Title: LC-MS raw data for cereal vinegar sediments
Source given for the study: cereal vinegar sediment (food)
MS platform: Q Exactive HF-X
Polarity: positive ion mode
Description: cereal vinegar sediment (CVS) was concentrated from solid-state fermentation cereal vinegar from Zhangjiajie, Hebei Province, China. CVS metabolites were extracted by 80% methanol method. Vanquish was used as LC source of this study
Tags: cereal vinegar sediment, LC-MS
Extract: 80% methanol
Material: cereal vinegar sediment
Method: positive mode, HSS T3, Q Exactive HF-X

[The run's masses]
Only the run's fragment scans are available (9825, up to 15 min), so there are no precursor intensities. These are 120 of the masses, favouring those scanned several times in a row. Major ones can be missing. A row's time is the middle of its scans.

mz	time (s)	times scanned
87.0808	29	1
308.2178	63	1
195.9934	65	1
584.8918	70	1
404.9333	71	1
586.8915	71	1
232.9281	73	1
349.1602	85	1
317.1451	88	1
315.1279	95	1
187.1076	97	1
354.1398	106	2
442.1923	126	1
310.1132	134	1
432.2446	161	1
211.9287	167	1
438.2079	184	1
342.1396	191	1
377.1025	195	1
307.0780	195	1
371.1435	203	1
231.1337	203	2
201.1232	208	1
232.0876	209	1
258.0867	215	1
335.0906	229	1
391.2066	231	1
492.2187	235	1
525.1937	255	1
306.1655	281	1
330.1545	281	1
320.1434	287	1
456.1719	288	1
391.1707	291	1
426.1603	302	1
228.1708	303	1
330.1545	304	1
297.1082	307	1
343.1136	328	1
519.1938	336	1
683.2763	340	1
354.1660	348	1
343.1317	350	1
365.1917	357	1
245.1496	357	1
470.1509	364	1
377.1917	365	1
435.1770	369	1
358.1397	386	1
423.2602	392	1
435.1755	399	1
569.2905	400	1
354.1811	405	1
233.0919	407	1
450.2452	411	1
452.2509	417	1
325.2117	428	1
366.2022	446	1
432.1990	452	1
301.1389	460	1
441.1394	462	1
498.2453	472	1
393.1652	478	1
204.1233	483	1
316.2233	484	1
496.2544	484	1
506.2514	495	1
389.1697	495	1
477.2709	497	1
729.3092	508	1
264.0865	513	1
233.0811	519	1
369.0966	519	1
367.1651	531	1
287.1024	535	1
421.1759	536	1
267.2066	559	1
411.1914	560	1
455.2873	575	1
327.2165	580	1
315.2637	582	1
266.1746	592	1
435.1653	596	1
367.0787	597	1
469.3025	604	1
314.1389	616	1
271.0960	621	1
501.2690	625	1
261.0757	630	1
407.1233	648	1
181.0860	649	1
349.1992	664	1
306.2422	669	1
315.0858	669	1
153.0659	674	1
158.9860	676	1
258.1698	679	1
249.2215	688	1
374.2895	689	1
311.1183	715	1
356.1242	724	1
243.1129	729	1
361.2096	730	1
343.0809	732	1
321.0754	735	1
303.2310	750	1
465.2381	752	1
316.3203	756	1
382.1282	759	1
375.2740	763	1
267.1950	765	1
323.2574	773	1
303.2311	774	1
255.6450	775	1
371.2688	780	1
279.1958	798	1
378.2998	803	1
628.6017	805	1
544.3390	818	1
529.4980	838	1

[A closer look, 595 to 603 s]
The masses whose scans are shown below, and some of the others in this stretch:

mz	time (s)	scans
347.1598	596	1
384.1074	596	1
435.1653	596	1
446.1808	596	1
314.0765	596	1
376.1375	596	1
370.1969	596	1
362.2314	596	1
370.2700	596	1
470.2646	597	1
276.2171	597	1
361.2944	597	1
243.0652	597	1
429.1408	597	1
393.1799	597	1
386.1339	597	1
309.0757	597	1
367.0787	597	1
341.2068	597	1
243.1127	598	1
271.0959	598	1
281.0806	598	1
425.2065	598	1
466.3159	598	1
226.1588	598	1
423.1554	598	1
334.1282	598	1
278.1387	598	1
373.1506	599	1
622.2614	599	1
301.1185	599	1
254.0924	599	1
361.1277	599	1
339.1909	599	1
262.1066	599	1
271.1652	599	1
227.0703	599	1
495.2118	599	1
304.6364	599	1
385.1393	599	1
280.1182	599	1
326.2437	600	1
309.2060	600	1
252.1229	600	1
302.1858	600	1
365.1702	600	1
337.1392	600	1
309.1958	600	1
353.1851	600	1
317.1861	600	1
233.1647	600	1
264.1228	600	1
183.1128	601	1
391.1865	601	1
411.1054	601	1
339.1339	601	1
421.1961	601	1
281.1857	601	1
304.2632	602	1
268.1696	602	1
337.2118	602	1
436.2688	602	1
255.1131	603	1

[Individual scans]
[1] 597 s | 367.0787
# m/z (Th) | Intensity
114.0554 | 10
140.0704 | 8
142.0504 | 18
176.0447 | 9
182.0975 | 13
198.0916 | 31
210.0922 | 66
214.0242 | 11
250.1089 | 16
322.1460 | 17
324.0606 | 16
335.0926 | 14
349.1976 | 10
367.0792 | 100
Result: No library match. Formula: undetermined. Small ions: 142.0504 C6H8NO3+, 114.0554 C5H8NO2+.

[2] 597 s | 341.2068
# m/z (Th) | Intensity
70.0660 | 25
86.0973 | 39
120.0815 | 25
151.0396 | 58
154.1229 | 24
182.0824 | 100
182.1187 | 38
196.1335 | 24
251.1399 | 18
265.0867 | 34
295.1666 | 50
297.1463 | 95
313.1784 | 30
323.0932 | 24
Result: C17H29N2O5+; most likely C17H28N2O5 as [M+H]+. No structure assigned.
Peak formulas, by exact mass:
- 313.1784: C15H25N2O5+ (C2H4 lost)
- 297.1463: C14H21N2O5+ (C3H8 lost)
- 295.1666: C15H23N2O4+ (C2H6O lost)
- 251.1399: C13H19N2O3+ (C4H10O2 lost)
- 196.1335: C11H18NO2+
- 182.1187: C10H16NO2+
- 182.0824: C9H12NO3+
- 154.1229: C9H16NO+
- 151.0396: C8H7O3+
- 120.0815: C8H10N+
- 86.0973: C5H12N+
- 70.0660: C4H8N+

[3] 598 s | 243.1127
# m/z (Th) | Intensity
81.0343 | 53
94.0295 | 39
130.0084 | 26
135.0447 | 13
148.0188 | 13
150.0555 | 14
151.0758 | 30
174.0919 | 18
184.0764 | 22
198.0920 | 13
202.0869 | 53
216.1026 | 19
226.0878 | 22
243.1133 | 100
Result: Formula only (level 4): ion C14H15N2O2+; adduct uncertain.
Peak formulas, by exact mass:
- 243.1133: C14H15N2O2+ (precursor)
- 226.0878: C14H12NO2+ (NH3 lost)
- 216.1026: C13H14NO2+ (HCN lost)
- 202.0869: C12H12NO2+ (C2H3N lost)
- 198.0920: C13H12NO+ (CH3NO lost)
- 184.0764: C12H10NO+ (C2H5NO lost)
- 174.0919: C11H12NO+ (C3H3NO lost)
- 151.0758: C9H11O2+ (C5H4N2 lost)
- 150.0555: C8H8NO2+ (C6H7N lost)
- 135.0447: C8H7O2+
- 94.0295: C5H4NO+
- 81.0343: C5H5O+

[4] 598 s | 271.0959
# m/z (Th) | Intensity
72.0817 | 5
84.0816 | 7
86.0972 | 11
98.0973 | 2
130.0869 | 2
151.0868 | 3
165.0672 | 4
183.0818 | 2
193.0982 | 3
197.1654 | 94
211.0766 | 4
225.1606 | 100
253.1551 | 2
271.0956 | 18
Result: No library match. Formula: undetermined. Small ions: 86.0972 C5H12N+, 84.0816 C5H10N+.

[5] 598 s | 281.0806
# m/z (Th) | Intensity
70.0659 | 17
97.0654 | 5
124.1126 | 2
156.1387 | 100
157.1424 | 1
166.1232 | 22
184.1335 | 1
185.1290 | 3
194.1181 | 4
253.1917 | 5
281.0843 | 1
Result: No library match. Formula: undetermined. Small ions: 97.0654 C6H9O+, 70.0659 C4H8N+.

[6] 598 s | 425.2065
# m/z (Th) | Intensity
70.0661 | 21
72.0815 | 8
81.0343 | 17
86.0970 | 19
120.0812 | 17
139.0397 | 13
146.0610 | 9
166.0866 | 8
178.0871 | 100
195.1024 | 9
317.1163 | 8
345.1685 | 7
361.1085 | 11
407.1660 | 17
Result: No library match. Formula: undetermined. Small ions: 139.0397 C7H7O3+, 120.0812 C8H10N+, 86.0970 C5H12N+, 81.0343 C5H5O+, 72.0815 C4H10N+, 70.0661 C4H8N+.

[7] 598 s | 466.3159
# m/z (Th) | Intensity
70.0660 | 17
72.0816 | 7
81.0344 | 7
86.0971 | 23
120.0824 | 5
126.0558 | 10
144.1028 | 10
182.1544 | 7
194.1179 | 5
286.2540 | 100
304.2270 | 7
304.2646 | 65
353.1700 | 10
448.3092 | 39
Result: Ion formula C26H44NO6+; adduct and structure open.
Peak formulas, by exact mass:
- 448.3092: C26H42NO5+ (H2O lost)
- 304.2646: C20H34NO+
- 286.2540: C20H32N+
- 194.1179: C11H16NO2+
- 182.1544: C11H20NO+
- 144.1028: C7H14NO2+
- 126.0558: C6H8NO2+
- 86.0971: C5H12N+
- 81.0344: C5H5O+
- 72.0816: C4H10N+
- 70.0660: C4H8N+

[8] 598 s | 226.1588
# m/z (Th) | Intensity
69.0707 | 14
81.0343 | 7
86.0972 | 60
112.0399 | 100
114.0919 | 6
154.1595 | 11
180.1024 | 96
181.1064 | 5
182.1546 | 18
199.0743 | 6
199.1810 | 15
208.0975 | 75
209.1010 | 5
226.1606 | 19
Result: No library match. Formula: undetermined. Small ions: 86.0972 C5H12N+, 69.0707 C5H9+.

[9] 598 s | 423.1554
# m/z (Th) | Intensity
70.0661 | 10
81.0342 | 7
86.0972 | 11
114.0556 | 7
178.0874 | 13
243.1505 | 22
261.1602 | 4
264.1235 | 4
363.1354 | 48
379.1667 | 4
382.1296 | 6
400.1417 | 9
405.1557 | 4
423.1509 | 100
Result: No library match. Formula candidates: C23H23N2O6+, score 0.42. Precursor loses C2H4O2 to 363.1354. Small ions: 114.0556 C5H8NO2+, 86.0972 C5H12N+, 81.0342 C5H5O+, 70.0661 C4H8N+.

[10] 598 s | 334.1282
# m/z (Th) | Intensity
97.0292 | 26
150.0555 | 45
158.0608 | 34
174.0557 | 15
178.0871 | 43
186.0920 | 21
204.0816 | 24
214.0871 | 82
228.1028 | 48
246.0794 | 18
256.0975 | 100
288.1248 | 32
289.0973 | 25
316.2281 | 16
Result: C17H20NO6+; most likely C17H19NO6 as [M+H]+. No structure assigned.
Peak formulas, by exact mass:
- 288.1248: C16H18NO4+ (CH2O2 lost)
- 256.0975: C15H14NO3+ (C2H6O3 lost)
- 228.1028: C14H14NO2+
- 214.0871: C13H12NO2+
- 204.0816: C15H10N+
- 186.0920: C12H12NO+
- 178.0871: C10H12NO2+
- 174.0557: C10H8NO2+
- 158.0608: C10H8NO+
- 150.0555: C8H8NO2+
- 97.0292: C5H5O2+

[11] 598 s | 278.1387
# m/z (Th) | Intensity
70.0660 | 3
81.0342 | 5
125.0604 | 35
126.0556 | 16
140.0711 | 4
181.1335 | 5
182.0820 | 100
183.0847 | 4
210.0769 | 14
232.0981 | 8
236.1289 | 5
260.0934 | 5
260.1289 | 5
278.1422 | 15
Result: C15H20NO4+; most likely C15H19NO4 as [M+H]+. No structure assigned.
Peak formulas, by exact mass:
- 278.1422: C15H20NO4+ (precursor)
- 260.1289: C15H18NO3+ (H2O lost)
- 236.1289: C13H18NO3+ (C2H2O lost)
- 232.0981: C13H14NO3+ (C2H6O lost)
- 210.0769: C10H12NO4+ (C5H8 lost)
- 182.0820: C9H12NO3+ (C6H8O lost)
- 140.0711: C7H10NO2+
- 126.0556: C6H8NO2+
- 125.0604: C7H9O2+
- 81.0342: C5H5O+

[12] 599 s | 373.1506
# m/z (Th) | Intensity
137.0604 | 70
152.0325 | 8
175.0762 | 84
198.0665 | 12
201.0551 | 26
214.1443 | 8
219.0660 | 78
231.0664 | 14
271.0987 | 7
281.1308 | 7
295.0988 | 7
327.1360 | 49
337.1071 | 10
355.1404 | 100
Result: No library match. Formula candidates: C18H21N4O5+, score 0.88. If right, neutral C18H20N4O5, [M+H]+. If C18H21N4O5+: fragments: 355.1404 C18H19N4O4+, 281.1308 C17H17N2O2+, 231.0664 C13H11O4+, 219.0660 C12H11O4+, 201.0551 C12H9O3+, 198.0665 C11H8N3O+, 175.0762 C11H11O2+, 137.0604 C8H9O2+.

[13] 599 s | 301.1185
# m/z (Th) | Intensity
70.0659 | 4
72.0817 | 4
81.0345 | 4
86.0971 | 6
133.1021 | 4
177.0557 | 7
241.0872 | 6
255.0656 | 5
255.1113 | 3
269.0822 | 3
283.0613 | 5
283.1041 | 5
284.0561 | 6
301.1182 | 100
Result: Ion formula C16H17N2O4+; adduct and structure open. This scan alone may not settle the call.
Peak formulas, by exact mass:
- 301.1182: C16H17N2O4+ (precursor)
- 255.0656: C15H11O4+ (CH6N2 lost)
- 241.0872: C15H13O3+ (CH4N2O lost)
- 177.0557: C10H9O3+
- 133.1021: C10H13+
- 81.0345: C5H5O+
- 72.0817: C4H10N+
- 70.0659: C4H8N+

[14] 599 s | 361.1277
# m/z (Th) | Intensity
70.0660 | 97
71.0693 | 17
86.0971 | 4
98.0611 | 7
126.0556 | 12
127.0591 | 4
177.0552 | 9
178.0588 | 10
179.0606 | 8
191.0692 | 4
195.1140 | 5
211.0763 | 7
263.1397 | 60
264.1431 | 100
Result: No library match. Formula: undetermined. Small ions: 126.0556 C6H8NO2+, 98.0611 C5H8NO+, 70.0660 C4H8N+.

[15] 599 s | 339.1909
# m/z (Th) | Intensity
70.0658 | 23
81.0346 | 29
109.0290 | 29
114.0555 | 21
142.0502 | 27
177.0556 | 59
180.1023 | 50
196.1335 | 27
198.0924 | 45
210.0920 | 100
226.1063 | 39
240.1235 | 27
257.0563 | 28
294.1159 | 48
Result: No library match. Formula candidates: C17H27N2O5+, score 0.76. If right, neutral C17H26N2O5, [M+H]+. If C17H27N2O5+: fragments: 240.1235 C12H18NO4+, 210.0920 C14H12NO+, 196.1335 C11H18NO2+, 180.1023 C10H14NO2+, 177.0556 C10H9O3+, 142.0502 C6H8NO3+, 114.0555 C5H8NO2+, 109.0290 C6H5O2+, 81.0346 C5H5O+, 70.0658 C4H8N+.

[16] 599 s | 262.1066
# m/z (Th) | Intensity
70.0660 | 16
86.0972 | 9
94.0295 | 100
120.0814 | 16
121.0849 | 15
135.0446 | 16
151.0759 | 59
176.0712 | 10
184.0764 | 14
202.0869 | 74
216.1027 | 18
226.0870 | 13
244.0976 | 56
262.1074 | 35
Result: Ion formula probably C14H16NO4+. Another ion of the same compound would help confirm this.
Peak formulas, by exact mass:
- 262.1074: C14H16NO4+ (precursor)
- 244.0976: C14H14NO3+ (H2O lost)
- 226.0870: C14H12NO2+ (2 H2O lost)
- 216.1027: C13H14NO2+ (CH2O2 lost)
- 202.0869: C12H12NO2+ (C2H4O2 lost)
- 184.0764: C12H10NO+ (C2H6O3 lost)
- 176.0712: C10H10NO2+ (C4H6O2 lost)
- 151.0759: C9H11O2+
- 135.0446: C8H7O2+
- 120.0814: C8H10N+
- 94.0295: C5H4NO+
- 70.0660: C4H8N+

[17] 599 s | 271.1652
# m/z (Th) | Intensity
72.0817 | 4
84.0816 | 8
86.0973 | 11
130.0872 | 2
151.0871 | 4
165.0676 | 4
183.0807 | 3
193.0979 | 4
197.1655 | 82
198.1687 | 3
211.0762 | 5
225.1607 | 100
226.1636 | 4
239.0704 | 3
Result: Ion formula C13H23N2O4+; adduct and structure open.
Peak formulas, by exact mass:
- 225.1607: C12H21N2O2+ (CH2O2 lost)
- 197.1655: C11H21N2O+ (C2H2O3 lost)
- 151.0871: C8H11N2O+
- 86.0973: C5H12N+
- 84.0816: C5H10N+

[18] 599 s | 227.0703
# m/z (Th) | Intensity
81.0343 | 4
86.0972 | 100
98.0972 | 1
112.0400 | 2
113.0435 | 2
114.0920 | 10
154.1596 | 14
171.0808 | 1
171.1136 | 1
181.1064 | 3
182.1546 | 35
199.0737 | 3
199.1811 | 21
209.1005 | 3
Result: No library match. Formula: undetermined. Small ions: 86.0972 C5H12N+.

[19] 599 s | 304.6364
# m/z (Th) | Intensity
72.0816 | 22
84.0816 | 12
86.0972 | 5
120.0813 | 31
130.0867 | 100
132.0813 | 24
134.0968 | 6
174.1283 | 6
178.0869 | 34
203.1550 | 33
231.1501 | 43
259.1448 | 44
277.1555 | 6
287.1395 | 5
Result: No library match. Formula: undetermined. Small ions: 84.0816 C5H10N+, 72.0816 C4H10N+.

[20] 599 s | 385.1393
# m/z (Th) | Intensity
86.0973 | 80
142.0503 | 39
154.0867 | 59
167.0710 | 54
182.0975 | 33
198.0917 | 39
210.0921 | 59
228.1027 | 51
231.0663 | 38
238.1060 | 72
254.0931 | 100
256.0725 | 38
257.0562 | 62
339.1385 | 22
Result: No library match. Formula: undetermined. Small ions: 154.0867 C8H12NO2+, 142.0503 C6H8NO3+, 86.0973 C5H12N+.

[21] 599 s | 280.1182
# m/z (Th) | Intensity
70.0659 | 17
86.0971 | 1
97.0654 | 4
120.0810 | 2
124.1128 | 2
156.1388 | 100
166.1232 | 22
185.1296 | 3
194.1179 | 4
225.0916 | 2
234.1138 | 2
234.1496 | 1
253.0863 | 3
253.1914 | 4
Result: C14H18NO5+; most likely C14H17NO5 as [M+H]+. No structure assigned.

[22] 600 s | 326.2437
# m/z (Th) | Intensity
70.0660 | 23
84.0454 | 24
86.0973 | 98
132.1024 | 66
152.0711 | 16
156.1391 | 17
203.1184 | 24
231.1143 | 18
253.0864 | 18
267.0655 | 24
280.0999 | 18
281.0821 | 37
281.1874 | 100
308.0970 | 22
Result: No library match. Formula candidates: C17H32N3O3+, score 0.32. Precursor loses C2H7N to 281.1874. Small ions: 156.1391 C9H18NO+, 152.0711 C8H10NO2+, 132.1024 C6H14NO2+, 86.0973 C5H12N+, 84.0454 C4H6NO+, 70.0660 C4H8N+.

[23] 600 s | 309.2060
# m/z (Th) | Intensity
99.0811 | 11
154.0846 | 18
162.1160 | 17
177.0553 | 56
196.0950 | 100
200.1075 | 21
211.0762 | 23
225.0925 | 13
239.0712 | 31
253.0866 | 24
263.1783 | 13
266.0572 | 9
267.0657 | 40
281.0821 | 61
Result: Ion formula probably C18H29O4+. Some main peaks are unassigned, so the spectrum may be mixed.

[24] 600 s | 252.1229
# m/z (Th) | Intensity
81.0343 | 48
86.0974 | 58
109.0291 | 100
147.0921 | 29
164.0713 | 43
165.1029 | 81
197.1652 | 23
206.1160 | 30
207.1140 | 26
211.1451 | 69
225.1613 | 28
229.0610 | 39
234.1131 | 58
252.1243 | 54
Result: Ion formula C13H18NO4+; adduct and structure open.
Peak formulas, by exact mass:
- 252.1243: C13H18NO4+ (precursor)
- 234.1131: C13H16NO3+ (H2O lost)
- 164.0713: C9H10NO2+ (C4H8O2 lost)
- 109.0291: C6H5O2+
- 86.0974: C5H12N+
- 81.0343: C5H5O+

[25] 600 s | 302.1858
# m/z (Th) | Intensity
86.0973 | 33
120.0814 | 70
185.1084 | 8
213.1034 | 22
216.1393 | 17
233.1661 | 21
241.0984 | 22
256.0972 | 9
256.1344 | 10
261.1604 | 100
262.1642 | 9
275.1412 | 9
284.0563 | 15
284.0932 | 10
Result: Ion formula probably C17H24N3O2+.
Peak formulas, by exact mass:
- 261.1604: C15H21N2O2+ (C2H3N lost)
- 256.1344: C16H18NO2+ (CH6N2 lost)
- 233.1661: C14H21N2O+ (C3H3NO lost)
- 216.1393: C14H18NO+ (C3H6N2O lost)
- 213.1034: C13H13N2O+ (C4H11NO lost)
- 185.1084: C12H13N2+
- 120.0814: C8H10N+
- 86.0973: C5H12N+

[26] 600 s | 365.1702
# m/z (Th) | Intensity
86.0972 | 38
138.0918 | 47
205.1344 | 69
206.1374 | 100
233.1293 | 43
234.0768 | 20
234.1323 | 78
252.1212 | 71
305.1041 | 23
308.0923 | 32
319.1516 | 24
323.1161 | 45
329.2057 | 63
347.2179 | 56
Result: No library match. Formula: undetermined. Precursor loses C5H8O4 to 233.1293. Small ions: 138.0918 C8H12NO+, 86.0972 C5H12N+.

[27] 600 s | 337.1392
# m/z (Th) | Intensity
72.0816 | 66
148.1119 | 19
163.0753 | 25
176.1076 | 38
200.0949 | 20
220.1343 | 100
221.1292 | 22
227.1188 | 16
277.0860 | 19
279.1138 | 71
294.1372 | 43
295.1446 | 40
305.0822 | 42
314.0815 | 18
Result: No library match. Formula: undetermined. Small ions: 72.0816 C4H10N+.

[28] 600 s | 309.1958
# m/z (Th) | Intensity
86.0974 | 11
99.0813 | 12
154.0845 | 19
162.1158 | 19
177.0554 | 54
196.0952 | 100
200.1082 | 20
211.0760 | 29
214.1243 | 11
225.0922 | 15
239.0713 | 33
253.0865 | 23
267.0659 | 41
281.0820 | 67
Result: Likely calcium adduct ion: CaC14H32NO2Na+.

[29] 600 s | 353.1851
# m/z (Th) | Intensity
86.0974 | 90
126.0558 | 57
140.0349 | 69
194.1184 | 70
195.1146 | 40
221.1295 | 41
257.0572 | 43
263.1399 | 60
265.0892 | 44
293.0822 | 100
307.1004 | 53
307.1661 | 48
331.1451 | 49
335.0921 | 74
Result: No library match. Formula: undetermined. Small ions: 140.0349 C6H6NO3+, 126.0558 C6H8NO2+, 86.0974 C5H12N+.

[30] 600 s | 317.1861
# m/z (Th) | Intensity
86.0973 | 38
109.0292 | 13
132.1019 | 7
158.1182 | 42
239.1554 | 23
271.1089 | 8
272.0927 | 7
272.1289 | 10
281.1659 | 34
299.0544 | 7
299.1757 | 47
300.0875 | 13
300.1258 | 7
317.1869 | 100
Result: Reads as metal adduct ion.

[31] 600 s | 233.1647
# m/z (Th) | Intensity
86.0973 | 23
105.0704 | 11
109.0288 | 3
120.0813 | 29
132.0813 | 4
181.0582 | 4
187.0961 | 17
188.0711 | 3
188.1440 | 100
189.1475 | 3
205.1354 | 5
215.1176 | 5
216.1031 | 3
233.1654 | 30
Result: Ion formula probably C14H21N2O+.
Peak formulas, by exact mass:
- 233.1654: C14H21N2O+ (precursor)
- 205.1354: C12H17N2O+ (C2H4 lost)
- 188.1440: C13H18N+ (CH3NO lost)
- 132.0813: C9H10N+
- 120.0813: C8H10N+
- 105.0704: C8H9+
- 86.0973: C5H12N+

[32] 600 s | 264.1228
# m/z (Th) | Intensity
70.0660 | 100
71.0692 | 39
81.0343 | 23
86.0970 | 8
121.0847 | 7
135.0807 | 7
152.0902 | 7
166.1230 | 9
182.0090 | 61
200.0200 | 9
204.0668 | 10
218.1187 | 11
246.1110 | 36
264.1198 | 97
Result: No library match. Formula: undetermined. Precursor loses CH2O2 to 218.1187. Small ions: 135.0807 C9H11O+, 86.0970 C5H12N+, 81.0343 C5H5O+, 70.0660 C4H8N+.

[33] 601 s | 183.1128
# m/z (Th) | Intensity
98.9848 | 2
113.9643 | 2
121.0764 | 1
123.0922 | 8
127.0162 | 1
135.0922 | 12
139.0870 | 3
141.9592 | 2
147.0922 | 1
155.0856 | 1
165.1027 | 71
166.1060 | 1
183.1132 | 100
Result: Ion formula C9H15N2O2+; adduct and structure open.
Peak formulas, by exact mass:
- 183.1132: C9H15N2O2+ (precursor)
- 165.1027: C9H13N2O+ (H2O lost)
- 139.0870: C7H11N2O+ (C2H4O lost)
- 135.0922: C8H11N2+ (CH4O2 lost)
- 123.0922: C7H11N2+ (C2H4O2 lost)

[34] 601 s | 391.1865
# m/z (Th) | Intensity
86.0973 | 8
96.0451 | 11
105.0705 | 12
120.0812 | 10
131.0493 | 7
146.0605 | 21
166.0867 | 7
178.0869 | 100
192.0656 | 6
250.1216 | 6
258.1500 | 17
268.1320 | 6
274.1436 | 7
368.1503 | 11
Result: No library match. Formula candidates: C20H27N2O6+, score 0.46. Small ions: 120.0812 C8H10N+, 105.0705 C8H9+, 96.0451 C5H6NO+, 86.0973 C5H12N+.

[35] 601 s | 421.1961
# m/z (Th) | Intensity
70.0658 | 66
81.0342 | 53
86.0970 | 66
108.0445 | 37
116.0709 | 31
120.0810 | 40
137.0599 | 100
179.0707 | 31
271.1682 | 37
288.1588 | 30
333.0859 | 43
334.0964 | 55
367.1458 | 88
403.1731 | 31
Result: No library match. Formula: undetermined. Small ions: 120.0810 C8H10N+, 116.0709 C5H10NO2+, 86.0970 C5H12N+, 81.0342 C5H5O+, 70.0658 C4H8N+.

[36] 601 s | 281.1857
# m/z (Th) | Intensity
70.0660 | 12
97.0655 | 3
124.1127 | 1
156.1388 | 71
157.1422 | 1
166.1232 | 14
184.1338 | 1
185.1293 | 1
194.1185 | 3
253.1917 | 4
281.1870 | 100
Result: Ion formula C15H25N2O3+; adduct and structure open.
Peak formulas, by exact mass:
- 281.1870: C15H25N2O3+ (precursor)
- 253.1917: C14H25N2O2+ (CO lost)
- 166.1232: C10H16NO+
- 156.1388: C9H18NO+
- 97.0655: C6H9O+
- 70.0660: C4H8N+

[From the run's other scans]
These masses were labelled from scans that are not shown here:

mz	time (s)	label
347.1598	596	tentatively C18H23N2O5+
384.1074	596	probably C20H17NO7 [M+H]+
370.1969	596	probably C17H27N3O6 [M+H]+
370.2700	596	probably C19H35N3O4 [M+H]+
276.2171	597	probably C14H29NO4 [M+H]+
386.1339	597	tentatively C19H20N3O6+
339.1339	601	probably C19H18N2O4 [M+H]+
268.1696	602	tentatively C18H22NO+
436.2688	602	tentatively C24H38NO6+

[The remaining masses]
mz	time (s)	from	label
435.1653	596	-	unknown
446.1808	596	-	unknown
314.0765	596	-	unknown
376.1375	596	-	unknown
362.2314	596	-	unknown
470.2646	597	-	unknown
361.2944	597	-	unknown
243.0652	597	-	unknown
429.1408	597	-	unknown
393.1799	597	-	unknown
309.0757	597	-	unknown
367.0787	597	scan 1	unknown
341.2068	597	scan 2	probably C17H28N2O5 [M+H]+
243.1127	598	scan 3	C14H15N2O2+
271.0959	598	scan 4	unknown
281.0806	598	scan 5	unknown
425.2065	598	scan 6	unknown
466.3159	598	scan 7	C26H44NO6+
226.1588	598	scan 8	unknown
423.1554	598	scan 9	unknown
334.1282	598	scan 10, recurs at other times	probably C17H19NO6 [M+H]+ (perhaps background, or a peak's tail)
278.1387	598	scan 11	probably C15H19NO4 [M+H]+
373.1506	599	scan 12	unknown
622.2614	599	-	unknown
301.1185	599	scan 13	probably C16H17N2O4+
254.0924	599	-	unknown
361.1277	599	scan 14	unknown
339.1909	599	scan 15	unknown
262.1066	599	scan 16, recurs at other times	tentatively C14H16NO4+ (perhaps background, or a peak's tail)
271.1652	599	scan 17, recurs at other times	C13H23N2O4+ (perhaps background, or a peak's tail)
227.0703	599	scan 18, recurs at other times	unknown (perhaps background, or a peak's tail)
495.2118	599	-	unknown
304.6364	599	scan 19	unknown
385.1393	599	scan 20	unknown
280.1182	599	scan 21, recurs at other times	probably C14H17NO5 [M+H]+ (perhaps background, or a peak's tail)
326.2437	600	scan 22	unknown
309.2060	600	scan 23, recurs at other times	tentatively C18H29O4+ (the spectrum may be mixed) (perhaps background, or a peak's tail)
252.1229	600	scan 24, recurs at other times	C13H18NO4+ (perhaps background, or a peak's tail)
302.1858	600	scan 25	tentatively C17H24N3O2+
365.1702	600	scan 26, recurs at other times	unknown (perhaps background, or a peak's tail)
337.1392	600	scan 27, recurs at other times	unknown (perhaps background, or a peak's tail)
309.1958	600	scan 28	probably a calcium adduct ion
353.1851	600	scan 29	unknown
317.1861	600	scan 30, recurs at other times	probably a metal adduct ion (perhaps background, or a peak's tail)
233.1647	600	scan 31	tentatively C14H21N2O+
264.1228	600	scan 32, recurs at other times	unknown (perhaps background, or a peak's tail)
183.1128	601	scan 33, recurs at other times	C9H15N2O2+ (perhaps background, or a peak's tail)
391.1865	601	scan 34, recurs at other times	unknown (perhaps background, or a peak's tail)
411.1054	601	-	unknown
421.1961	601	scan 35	unknown
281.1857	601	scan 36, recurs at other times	C15H25N2O3+ (perhaps background, or a peak's tail)
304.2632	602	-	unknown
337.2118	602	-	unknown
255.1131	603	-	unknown